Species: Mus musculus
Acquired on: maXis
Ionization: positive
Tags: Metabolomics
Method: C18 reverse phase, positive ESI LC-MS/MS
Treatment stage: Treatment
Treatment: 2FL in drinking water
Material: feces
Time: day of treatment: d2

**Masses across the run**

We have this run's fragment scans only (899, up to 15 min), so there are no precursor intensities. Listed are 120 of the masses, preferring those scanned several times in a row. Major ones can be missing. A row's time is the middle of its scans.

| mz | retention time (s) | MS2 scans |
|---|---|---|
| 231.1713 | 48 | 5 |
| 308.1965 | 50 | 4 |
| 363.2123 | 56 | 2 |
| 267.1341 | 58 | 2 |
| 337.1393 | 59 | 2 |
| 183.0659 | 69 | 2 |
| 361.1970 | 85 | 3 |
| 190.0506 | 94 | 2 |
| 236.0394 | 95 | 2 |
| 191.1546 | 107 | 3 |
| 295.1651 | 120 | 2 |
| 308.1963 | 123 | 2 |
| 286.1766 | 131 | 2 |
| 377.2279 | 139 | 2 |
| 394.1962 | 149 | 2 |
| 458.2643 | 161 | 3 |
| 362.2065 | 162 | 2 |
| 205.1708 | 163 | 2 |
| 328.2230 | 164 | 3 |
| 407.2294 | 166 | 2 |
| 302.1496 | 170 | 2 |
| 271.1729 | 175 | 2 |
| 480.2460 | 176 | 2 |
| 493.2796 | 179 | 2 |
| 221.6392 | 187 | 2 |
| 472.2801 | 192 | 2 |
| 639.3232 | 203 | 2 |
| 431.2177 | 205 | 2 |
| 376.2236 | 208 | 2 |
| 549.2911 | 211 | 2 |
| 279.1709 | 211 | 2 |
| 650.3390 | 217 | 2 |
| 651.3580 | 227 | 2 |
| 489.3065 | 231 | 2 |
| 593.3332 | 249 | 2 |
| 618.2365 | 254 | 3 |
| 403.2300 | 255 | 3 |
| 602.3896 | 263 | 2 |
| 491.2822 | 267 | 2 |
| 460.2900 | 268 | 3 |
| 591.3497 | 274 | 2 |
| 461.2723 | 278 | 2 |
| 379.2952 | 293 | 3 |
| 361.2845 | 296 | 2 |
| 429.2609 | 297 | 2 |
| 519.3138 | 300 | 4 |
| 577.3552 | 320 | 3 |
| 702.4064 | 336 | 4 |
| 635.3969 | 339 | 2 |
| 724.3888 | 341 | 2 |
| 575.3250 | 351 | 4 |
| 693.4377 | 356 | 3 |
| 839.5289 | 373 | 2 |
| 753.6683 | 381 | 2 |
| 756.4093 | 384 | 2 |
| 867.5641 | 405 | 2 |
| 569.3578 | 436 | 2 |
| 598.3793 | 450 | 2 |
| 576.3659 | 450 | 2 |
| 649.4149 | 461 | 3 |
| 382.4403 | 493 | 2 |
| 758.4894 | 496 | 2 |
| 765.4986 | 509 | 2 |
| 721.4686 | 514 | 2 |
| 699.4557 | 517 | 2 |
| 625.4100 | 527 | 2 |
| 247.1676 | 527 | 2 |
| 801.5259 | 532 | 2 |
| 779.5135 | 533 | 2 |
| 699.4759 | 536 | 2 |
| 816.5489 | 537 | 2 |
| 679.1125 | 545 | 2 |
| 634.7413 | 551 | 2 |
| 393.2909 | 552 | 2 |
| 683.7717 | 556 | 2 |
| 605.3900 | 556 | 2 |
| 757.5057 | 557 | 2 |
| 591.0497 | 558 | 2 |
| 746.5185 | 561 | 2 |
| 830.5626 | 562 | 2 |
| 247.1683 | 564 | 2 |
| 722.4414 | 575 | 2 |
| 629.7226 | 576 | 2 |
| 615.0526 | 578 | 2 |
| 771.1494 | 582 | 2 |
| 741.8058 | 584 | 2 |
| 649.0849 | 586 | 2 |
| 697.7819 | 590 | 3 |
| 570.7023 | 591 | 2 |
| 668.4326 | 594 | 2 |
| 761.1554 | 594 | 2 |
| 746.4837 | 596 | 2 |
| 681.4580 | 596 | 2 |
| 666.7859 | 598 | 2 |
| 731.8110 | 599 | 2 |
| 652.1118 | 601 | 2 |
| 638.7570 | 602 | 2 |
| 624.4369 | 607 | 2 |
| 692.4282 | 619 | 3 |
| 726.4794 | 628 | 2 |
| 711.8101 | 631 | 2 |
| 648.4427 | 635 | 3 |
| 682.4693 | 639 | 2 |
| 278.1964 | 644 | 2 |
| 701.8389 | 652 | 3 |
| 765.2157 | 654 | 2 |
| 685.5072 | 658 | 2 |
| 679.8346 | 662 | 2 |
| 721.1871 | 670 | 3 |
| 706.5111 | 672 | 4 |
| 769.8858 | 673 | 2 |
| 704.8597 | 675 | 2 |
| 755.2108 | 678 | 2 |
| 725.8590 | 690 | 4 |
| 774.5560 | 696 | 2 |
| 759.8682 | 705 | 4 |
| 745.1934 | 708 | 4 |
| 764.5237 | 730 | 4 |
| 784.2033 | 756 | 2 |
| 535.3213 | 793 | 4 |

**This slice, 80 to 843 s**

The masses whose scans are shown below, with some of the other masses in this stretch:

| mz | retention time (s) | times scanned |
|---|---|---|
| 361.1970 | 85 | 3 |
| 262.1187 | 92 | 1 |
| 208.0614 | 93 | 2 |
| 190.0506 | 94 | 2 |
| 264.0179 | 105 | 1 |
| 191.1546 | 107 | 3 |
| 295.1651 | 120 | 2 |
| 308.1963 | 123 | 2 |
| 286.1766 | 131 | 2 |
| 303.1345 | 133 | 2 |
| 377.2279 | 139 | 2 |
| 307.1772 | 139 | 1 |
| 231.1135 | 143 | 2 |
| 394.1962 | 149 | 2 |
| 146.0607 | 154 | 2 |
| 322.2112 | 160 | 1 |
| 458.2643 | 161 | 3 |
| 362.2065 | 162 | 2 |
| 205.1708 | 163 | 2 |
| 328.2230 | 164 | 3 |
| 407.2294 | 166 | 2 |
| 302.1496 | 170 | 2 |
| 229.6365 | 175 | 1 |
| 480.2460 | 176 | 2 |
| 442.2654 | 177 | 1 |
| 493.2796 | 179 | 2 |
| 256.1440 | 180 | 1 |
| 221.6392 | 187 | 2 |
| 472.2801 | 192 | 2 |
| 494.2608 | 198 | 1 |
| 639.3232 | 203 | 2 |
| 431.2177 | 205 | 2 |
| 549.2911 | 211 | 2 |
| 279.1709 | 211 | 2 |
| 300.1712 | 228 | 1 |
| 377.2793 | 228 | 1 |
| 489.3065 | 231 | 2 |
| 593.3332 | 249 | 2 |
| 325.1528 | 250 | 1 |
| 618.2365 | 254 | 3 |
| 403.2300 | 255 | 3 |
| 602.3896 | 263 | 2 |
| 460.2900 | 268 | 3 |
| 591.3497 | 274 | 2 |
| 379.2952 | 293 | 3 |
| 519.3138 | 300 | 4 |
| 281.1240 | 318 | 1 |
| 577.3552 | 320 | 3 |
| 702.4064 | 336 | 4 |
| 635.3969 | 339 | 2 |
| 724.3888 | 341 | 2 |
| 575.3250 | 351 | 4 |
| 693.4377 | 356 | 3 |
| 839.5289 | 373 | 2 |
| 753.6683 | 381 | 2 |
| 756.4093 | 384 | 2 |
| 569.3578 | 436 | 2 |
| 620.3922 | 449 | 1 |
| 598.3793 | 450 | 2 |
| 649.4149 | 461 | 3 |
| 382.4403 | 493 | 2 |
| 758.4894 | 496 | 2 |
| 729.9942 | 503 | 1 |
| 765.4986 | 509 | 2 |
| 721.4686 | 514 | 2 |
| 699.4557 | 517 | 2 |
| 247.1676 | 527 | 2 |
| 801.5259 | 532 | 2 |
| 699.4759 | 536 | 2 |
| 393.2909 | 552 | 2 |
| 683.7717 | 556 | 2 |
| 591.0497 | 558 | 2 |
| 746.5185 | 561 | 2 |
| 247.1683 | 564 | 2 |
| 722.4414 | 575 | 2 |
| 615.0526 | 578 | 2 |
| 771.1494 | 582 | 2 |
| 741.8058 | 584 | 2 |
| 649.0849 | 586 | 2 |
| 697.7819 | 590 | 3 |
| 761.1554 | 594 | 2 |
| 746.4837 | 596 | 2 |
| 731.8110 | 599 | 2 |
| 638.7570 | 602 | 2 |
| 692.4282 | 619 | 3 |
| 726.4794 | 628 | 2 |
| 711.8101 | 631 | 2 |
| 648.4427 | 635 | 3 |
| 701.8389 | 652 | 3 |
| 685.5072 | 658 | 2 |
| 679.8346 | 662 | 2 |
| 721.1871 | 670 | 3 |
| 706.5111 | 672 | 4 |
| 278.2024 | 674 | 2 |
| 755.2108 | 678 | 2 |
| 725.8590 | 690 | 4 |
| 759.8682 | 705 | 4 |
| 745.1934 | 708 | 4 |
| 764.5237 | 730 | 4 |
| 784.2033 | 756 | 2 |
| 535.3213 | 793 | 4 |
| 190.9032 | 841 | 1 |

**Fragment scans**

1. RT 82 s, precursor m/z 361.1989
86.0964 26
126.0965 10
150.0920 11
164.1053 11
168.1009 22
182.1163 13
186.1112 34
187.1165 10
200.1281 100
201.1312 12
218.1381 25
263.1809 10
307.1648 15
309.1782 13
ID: Low-mass fragments fit 150.0920 C9H12NO+, 86.0964 C5H12N+. Commonly read as 86.0964 (leucine or isoleucine immonium), though other structures fit.

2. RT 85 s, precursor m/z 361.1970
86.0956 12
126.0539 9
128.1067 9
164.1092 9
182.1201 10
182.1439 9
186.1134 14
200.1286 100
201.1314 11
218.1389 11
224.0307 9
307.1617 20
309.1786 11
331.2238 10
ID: Best ion formula, uncertain: C16H29N2O7+.
Assigned peaks: 128.1067 = C7H14NO+; 186.1134 = C9H16NO3+; 200.1286 = C10H18NO3+; 218.1389 = C10H20NO4+

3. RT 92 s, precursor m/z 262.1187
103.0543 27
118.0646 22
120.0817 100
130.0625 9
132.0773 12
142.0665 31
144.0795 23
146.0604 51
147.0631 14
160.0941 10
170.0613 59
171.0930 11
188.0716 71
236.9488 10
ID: Low-mass fragments fit 103.0543 C8H7+.

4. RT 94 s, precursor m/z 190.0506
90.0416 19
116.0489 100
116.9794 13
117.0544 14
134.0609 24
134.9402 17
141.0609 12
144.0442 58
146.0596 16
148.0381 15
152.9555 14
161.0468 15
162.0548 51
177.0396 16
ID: The ion is C10H8NO3+. This scan alone may not settle the call.
Assigned peaks: 116.0489 = C8H6N+ (C2H2O3 lost); 134.0609 = C8H8NO+ (C2O2 lost); 144.0442 = C9H6NO+ (CH2O2 lost); 146.0596 = C9H8NO+ (CO2 lost); 161.0468 = C9H7NO2+•; 162.0548 = C9H8NO2+ (CO lost)

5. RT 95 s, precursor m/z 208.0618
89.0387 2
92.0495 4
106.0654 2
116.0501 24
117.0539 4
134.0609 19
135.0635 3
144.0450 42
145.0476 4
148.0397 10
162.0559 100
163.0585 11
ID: Neutral losses: CH2O2 to 162.0559, CH2O2 + H2O to 144.0450, C2H2O3 to 134.0609. Low-mass fragments fit 116.0501 C8H6N+.

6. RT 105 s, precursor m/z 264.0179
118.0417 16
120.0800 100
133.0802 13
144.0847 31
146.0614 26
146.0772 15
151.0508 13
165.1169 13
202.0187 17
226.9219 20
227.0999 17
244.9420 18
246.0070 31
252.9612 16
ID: Neutral losses: H2O to 246.0070.

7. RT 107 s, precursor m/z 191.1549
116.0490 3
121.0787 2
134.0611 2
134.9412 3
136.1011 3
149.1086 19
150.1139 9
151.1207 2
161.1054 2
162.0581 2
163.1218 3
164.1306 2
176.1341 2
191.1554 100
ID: Best ion formula, uncertain: C12H19N2+. This scan alone may not settle the call.

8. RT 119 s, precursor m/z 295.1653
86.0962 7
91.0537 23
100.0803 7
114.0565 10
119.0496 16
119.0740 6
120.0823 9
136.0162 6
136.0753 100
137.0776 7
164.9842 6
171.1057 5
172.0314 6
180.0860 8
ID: [M+H]+ of C15H22N2O4; a weak lead is H-Tyr-Leu-OH, CC(C)CC(NC(=O)C(N)Cc1ccc(O)cc1)C(=O)O or something close to it. Class: Carboxylic acids and derivatives.
Assigned peaks: 86.0962 = C5H12N+; 91.0537 = C7H7+; 119.0496 = C8H7O+; 136.0753 = C8H10NO+

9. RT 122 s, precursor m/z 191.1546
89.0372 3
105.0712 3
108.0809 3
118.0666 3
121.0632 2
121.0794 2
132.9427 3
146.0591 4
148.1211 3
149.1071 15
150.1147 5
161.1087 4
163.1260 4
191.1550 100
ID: Best ion formula, uncertain: C12H19N2+. This scan alone may not settle the call.

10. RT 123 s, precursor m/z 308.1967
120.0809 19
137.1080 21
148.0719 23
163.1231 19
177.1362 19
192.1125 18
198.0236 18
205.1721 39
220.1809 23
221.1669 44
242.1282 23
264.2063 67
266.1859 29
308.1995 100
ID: Neutral losses: C2H2O to 266.1859, CO2 to 264.2063. Low-mass fragments fit 163.1231 C10H15N2+, 137.1080 C8H13N2+, 120.0809 C8H10N+. Commonly read as 120.0809 (phenylalanine immonium), though other structures fit.

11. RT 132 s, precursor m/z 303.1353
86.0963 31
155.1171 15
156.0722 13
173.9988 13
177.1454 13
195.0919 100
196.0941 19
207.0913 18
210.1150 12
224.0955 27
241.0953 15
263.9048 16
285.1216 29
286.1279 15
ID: Best ion formula, uncertain: C16H19N2O4+. This scan alone may not settle the call.

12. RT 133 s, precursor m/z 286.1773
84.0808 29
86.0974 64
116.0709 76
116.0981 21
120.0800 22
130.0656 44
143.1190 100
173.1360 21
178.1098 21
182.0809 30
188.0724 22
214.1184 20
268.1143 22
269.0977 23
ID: Best ion formula, uncertain: C13H24N3O4+. This scan alone may not settle the call.

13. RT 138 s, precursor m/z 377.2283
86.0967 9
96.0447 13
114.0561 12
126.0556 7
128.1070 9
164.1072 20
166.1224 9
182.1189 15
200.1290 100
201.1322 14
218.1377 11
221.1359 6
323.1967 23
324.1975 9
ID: C17H33N2O7+; most likely C17H32N2O7 as [M+H]+. No structure assigned.
Assigned peaks: 86.0967 = C5H12N+; 96.0447 = C5H6NO+; 114.0561 = C5H8NO2+; 126.0556 = C6H8NO2+; 128.1070 = C7H14NO+; 164.1072 = C10H14NO+; 166.1224 = C10H16NO+; 182.1189 = C10H16NO2+; 200.1290 = C10H18NO3+; 323.1967 = C17H27N2O4+ (3 H2O lost)

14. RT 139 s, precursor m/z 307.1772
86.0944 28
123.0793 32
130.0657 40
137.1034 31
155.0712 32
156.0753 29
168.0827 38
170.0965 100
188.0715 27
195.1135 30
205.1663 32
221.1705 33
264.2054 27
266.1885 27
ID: Low-mass fragments fit 170.0965 C12H12N+, 130.0657 C9H8N+. Commonly read as 130.0657 (indole methylene), though other structures fit.

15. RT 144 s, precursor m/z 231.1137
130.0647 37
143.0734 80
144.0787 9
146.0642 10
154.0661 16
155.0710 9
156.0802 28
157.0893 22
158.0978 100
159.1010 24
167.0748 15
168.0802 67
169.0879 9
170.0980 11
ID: The ion is C13H15N2O2+.
Assigned peaks: 130.0647 = C9H8N+; 143.0734 = C10H9N+•; 154.0661 = C11H8N+ (C2H7NO2 lost); 156.0802 = C11H10N+ (C2H5NO2 lost); 157.0893 = C11H11N+•; 168.0802 = C12H10N+ (CH5NO2 lost)

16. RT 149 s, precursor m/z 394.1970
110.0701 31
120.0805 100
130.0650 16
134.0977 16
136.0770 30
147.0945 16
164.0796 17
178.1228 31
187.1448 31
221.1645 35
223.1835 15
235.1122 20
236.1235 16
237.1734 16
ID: Best ion formula, uncertain: C19H28N3O6+.
Assigned peaks: 120.0805 = C8H10N+; 130.0650 = C9H8N+; 134.0977 = C9H12N+; 178.1228 = C11H16NO+; 187.1448 = C9H19N2O2+; 221.1645 = C13H21N2O+; 235.1122 = C17H15O+; 237.1734 = C14H23NO2+•
Chance of each structure for C19H27N3O6 [M+H]+: Asp-Phe-Leu, CC(C)CC(NC(=O)C(Cc1ccccc1)NC(=O)C(N)CC(=O)O)C(=O)O, p=5%; Leu-Phe-Asp, CC(C)CC(N)C(=O)NC(Cc1ccccc1)C(=O)NC(CC(=O)O)C(=O)O, p=5%; Asp-Leu-Phe, CC(C)CC(NC(=O)C(N)CC(=O)O)C(=O)NC(Cc1ccccc1)C(=O)O, p=5%; none of these, p=85%

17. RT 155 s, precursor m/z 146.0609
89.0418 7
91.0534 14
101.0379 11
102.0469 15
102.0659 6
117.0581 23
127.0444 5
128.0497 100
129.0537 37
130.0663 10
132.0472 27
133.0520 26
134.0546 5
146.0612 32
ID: Neutral losses: H2O to 128.0497. Low-mass fragments fit 128.0497 C9H6N+.

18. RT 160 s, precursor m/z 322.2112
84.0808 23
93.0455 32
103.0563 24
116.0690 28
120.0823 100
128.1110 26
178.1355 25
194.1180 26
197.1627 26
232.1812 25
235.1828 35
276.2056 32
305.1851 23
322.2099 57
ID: Neutral losses: NH3 to 305.1851, CH2O2 to 276.2056. Low-mass fragments fit 84.0808 C5H10N+. Commonly read as 84.0808 (lysine or pipecolate immonium), though other structures fit.

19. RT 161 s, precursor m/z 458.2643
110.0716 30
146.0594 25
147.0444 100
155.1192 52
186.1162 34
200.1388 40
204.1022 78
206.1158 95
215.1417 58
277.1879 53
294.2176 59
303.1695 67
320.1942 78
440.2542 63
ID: Neutral losses: H2O to 440.2542. Low-mass fragments fit 110.0716 C5H8N3+. Commonly read as 110.0716 (histidine immonium), though other structures fit.

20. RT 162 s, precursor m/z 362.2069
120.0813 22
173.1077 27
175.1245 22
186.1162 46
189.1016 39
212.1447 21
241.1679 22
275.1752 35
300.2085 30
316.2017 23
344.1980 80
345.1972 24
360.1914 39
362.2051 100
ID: Neutral losses: H2O to 344.1980, CH2O2 to 316.2017. Low-mass fragments fit 173.1077 C11H13N2+, 120.0813 C8H10N+. Commonly read as 120.0813 (phenylalanine immonium), though other structures fit.

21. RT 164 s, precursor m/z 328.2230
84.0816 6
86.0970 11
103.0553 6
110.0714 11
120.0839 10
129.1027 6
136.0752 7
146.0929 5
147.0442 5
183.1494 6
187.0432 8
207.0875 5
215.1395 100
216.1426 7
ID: C16H30N3O4+; most likely C16H29N3O4 as [M+H]+. No structure assigned.
Assigned peaks: 84.0816 = C5H10N+; 86.0970 = C5H12N+; 103.0553 = C8H7+; 110.0714 = C5H8N3+; 129.1027 = C6H13N2O+; 136.0752 = C8H10NO+; 146.0929 = C5H12N3O2+; 147.0442 = C9H7O2+; 183.1494 = C10H19N2O+; 215.1395 = C10H19N2O3+
Chance of each structure for C16H29N3O4 [M+H]+: Ile-Pro-Val, CCC(C)C(N)C(=O)N1CCCC1C(=O)NC(C(=O)O)C(C)C, p=39%; Leu-Pro-Val, CC(C)CC(N)C(=O)N1CCCC1C(=O)NC(C(=O)O)C(C)C, p=3%; none of these, p=58%

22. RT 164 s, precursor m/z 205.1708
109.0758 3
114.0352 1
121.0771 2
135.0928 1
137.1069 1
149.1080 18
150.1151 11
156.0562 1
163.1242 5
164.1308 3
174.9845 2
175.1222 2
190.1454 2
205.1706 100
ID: C13H21N2+; most likely C13H20N2 as [M+H]+. No structure assigned. This scan alone may not settle the call.
Assigned peaks: 109.0758 = C6H9N2+ (C7H12 lost); 121.0771 = C7H9N2+ (C6H12 lost); 135.0928 = C8H11N2+ (C5H10 lost); 137.1069 = C8H13N2+ (C5H8 lost); 149.1080 = C9H13N2+ (C4H8 lost); 150.1151 = C9H14N2+•; 163.1242 = C10H15N2+ (C3H6 lost); 164.1308 = C10H16N2+•; 205.1706 = precursor

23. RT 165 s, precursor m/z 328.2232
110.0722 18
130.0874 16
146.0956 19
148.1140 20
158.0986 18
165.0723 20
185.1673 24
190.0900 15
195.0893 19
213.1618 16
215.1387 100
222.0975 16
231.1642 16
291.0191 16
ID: Best ion formula, uncertain: C16H30N3O4+.

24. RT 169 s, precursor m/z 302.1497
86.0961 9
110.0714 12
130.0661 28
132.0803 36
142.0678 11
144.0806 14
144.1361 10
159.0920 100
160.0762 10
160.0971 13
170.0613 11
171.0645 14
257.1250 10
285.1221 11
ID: Likely trp-pro, NC(Cc1c[nH]c2ccccc12)C(=O)N1CCCC1C(=O)O or a close isomer (C16H19N3O3, [M+H]+). Class: Carboxylic acids and derivatives.
Assigned peaks: 86.0961 = C5H12N+; 110.0714 = C5H8N3+; 130.0661 = C9H8N+; 132.0803 = C9H10N+; 144.0806 = C10H10N+; 159.0920 = C10H11N2+; 160.0762 = C10H10NO+; 170.0613 = C11H8NO+; 171.0645 = C6H9N3O3+•

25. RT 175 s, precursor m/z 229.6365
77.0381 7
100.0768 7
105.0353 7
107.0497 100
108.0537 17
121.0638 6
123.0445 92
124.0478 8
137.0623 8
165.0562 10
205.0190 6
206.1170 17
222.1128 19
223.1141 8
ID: No confident match or formula.

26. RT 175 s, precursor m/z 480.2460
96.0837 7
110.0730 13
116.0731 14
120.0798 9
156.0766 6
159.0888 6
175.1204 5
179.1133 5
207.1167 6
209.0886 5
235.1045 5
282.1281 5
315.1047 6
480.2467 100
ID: The ion is C25H35N3NaO5+. This ion alone may not settle the call.

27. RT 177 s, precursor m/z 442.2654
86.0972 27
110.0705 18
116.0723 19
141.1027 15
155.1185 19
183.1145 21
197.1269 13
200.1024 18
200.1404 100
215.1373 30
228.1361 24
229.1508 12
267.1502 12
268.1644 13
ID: Low-mass fragments fit 155.1185 C8H15N2O+, 141.1027 C7H13N2O+.

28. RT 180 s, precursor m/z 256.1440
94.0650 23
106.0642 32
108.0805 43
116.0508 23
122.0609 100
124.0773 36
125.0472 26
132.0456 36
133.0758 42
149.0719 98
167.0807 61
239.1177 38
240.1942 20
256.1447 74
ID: C15H18N3O+; most likely C15H17N3O as [M+H]+. No structure assigned.
Assigned peaks: 94.0650 = C6H8N+; 108.0805 = C7H10N+; 122.0609 = C7H8NO+; 132.0456 = C8H6NO+; 133.0758 = C8H9N2+; 149.0719 = C8H9N2O+; 239.1177 = C15H15N2O+ (NH3 lost); 256.1447 = precursor
Chance of each structure for C15H17N3O [M+H]+: Cc1ccccc1N=C(N)Nc1ccc(O)cc1C (in silico), p=10%; 1-(5-hydroxy-2-methylphenyl)-2-(2-methylphenyl)guanidine, Cc1ccccc1N=C(N)Nc1cc(O)ccc1C (in silico), p=7%; Cc1ccccc1N=C(N)Nc1ccccc1CO (in silico), p=3%; none of these, p=80%

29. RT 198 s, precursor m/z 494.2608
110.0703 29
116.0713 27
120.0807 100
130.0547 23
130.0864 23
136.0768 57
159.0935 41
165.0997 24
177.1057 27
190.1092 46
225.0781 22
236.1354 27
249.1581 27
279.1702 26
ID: Low-mass fragments fit 130.0864 C6H12NO2+, 120.0807 C8H10N+, 116.0713 C5H10NO2+. Commonly read as 120.0807 (phenylalanine immonium), though other structures fit.

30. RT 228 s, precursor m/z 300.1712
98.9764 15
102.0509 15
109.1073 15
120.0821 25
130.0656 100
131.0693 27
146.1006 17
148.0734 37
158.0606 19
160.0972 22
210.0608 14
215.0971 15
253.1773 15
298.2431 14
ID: Best ion formula, uncertain: C17H22N3O2+. This scan alone may not settle the call. Some main peaks are unassigned, so the spectrum may be mixed.

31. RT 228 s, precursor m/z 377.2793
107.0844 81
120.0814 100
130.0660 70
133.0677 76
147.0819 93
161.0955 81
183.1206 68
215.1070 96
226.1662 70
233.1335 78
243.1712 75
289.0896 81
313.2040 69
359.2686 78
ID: Best ion formula, uncertain: C22H37N2O3+. This ion alone may not settle the call.

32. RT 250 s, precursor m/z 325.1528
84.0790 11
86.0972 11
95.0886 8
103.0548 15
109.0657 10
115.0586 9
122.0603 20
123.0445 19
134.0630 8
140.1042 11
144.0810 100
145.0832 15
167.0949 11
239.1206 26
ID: Low-mass fragments fit 144.0810 C10H10N+, 123.0445 C7H7O2+, 122.0603 C7H8NO+, 103.0548 C8H7+.

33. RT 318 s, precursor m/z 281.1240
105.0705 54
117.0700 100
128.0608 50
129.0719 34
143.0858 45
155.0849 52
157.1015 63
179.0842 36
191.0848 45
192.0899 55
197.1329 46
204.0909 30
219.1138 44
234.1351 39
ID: Unassigned.

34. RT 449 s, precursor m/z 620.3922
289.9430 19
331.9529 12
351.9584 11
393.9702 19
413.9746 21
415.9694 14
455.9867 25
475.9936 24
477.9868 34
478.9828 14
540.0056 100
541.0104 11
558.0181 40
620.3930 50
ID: Best ion formula, uncertain: C38H54NO6+. This spectrum alone may not be enough to confirm it. Some main peaks are unassigned, so the spectrum may be mixed.

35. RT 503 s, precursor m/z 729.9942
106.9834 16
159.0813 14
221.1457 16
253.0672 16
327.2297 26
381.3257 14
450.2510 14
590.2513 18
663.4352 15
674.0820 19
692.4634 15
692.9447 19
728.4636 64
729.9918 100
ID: Unassigned.

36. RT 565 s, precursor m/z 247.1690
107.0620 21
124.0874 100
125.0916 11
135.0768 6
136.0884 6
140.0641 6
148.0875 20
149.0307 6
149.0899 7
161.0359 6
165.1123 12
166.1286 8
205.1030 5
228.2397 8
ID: Best ion formula, uncertain: C16H23O2+.

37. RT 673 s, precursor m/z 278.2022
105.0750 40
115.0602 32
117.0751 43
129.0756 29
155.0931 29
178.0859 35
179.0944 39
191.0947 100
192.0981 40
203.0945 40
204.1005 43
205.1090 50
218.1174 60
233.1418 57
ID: No confident match or formula.

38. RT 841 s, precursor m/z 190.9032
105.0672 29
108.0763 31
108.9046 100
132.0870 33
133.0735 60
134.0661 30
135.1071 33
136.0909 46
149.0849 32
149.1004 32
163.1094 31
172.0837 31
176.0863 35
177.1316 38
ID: Not annotated.

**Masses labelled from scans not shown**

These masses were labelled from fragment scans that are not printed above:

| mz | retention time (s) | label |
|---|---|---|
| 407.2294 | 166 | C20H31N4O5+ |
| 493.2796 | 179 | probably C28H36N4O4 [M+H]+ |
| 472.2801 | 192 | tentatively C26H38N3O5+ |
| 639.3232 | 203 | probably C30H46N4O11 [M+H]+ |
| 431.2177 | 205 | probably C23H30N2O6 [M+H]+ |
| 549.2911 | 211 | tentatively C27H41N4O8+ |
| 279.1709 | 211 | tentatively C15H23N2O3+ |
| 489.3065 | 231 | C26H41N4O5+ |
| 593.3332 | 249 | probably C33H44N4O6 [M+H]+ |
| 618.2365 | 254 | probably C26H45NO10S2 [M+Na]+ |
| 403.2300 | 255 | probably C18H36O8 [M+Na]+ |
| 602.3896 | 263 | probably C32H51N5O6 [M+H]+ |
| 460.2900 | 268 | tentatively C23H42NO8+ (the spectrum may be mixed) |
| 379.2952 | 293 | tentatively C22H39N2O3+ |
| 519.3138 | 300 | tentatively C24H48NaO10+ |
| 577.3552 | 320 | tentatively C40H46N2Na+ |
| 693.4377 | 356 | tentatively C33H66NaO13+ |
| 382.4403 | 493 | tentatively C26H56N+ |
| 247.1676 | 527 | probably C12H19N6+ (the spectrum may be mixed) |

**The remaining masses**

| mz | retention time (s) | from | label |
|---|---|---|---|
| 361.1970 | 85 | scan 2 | tentatively C16H29N2O7+ |
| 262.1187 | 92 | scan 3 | unknown |
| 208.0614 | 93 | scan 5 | unknown |
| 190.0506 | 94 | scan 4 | probably C10H8NO3+ |
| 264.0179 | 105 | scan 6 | unknown |
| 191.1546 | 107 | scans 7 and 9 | tentatively C12H19N2+ |
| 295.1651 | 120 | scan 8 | tentatively H-Tyr-Leu-OH or an isomer, C15H22N2O4 [M+H]+ |
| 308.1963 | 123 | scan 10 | unknown |
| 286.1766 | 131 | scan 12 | tentatively C13H24N3O4+ |
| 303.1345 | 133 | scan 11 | tentatively C16H19N2O4+ |
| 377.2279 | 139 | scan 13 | probably C17H32N2O7 [M+H]+ |
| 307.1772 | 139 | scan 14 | unknown |
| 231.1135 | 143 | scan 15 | C13H15N2O2+ |
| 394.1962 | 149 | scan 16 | tentatively C19H28N3O6+ |
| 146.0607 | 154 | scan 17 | unknown |
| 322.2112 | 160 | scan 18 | unknown |
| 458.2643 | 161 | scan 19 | unknown |
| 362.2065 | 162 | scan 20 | unknown |
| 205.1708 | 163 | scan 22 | probably C13H20N2 [M+H]+ |
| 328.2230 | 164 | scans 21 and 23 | probably C16H29N3O4 [M+H]+ |
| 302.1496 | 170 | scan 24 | likely trp-pro or an isomer, C16H19N3O3 [M+H]+ |
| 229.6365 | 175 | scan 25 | unknown |
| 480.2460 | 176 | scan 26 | probably C25H35N3NaO5+ |
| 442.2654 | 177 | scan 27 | unknown |
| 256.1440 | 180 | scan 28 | probably C15H17N3O [M+H]+ |
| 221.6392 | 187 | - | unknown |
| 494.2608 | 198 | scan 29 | unknown |
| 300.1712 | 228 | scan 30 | tentatively C17H22N3O2+ (the spectrum may be mixed) |
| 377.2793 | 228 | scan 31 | tentatively C22H37N2O3+ |
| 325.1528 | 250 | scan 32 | unknown |
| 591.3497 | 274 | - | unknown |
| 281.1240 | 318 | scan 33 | unknown |
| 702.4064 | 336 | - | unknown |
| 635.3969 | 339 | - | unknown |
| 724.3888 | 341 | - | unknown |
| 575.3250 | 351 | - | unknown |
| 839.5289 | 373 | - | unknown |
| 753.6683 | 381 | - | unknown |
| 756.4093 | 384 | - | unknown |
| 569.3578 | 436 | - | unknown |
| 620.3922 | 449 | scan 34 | tentatively C38H54NO6+ (the spectrum may be mixed), in a PEG-type series, so probably a contaminant |
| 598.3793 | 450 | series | probably a PEG-type polymer or detergent, one of a series 44.026 Da apart in neutral mass |
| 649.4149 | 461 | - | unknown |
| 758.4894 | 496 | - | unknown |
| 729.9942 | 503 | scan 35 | unknown |
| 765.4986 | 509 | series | probably a PEG-type polymer or detergent, one of a series 44.026 Da apart in neutral mass |
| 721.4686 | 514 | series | probably a PEG-type polymer or detergent, one of a series 44.026 Da apart in neutral mass |
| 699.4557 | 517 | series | probably a PEG-type polymer or detergent, one of a series 44.026 Da apart in neutral mass |
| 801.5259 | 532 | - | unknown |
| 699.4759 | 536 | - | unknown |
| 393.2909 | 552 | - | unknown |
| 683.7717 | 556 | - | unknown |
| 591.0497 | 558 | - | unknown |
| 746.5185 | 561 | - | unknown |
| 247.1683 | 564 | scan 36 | tentatively C16H23O2+ |
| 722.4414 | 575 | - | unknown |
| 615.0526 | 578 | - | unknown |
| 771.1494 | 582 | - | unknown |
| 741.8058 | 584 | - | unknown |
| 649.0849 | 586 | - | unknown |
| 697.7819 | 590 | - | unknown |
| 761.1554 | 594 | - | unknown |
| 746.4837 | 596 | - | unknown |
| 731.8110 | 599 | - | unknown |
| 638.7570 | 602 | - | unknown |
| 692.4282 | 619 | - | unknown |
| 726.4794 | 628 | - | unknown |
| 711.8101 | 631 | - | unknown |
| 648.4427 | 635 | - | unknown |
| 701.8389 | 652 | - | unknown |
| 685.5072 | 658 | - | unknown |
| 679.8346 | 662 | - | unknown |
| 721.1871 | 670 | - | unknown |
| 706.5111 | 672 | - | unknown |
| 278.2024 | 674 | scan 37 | unknown |
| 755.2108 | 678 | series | probably a PEG-type polymer or detergent, one of a series 44.026 Da apart in neutral mass |
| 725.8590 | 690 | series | probably a PEG-type polymer or detergent, one of a series 44.026 Da apart in neutral mass |
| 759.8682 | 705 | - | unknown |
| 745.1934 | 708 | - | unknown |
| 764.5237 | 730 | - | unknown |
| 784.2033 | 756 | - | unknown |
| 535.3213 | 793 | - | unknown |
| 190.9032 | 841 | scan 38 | unknown |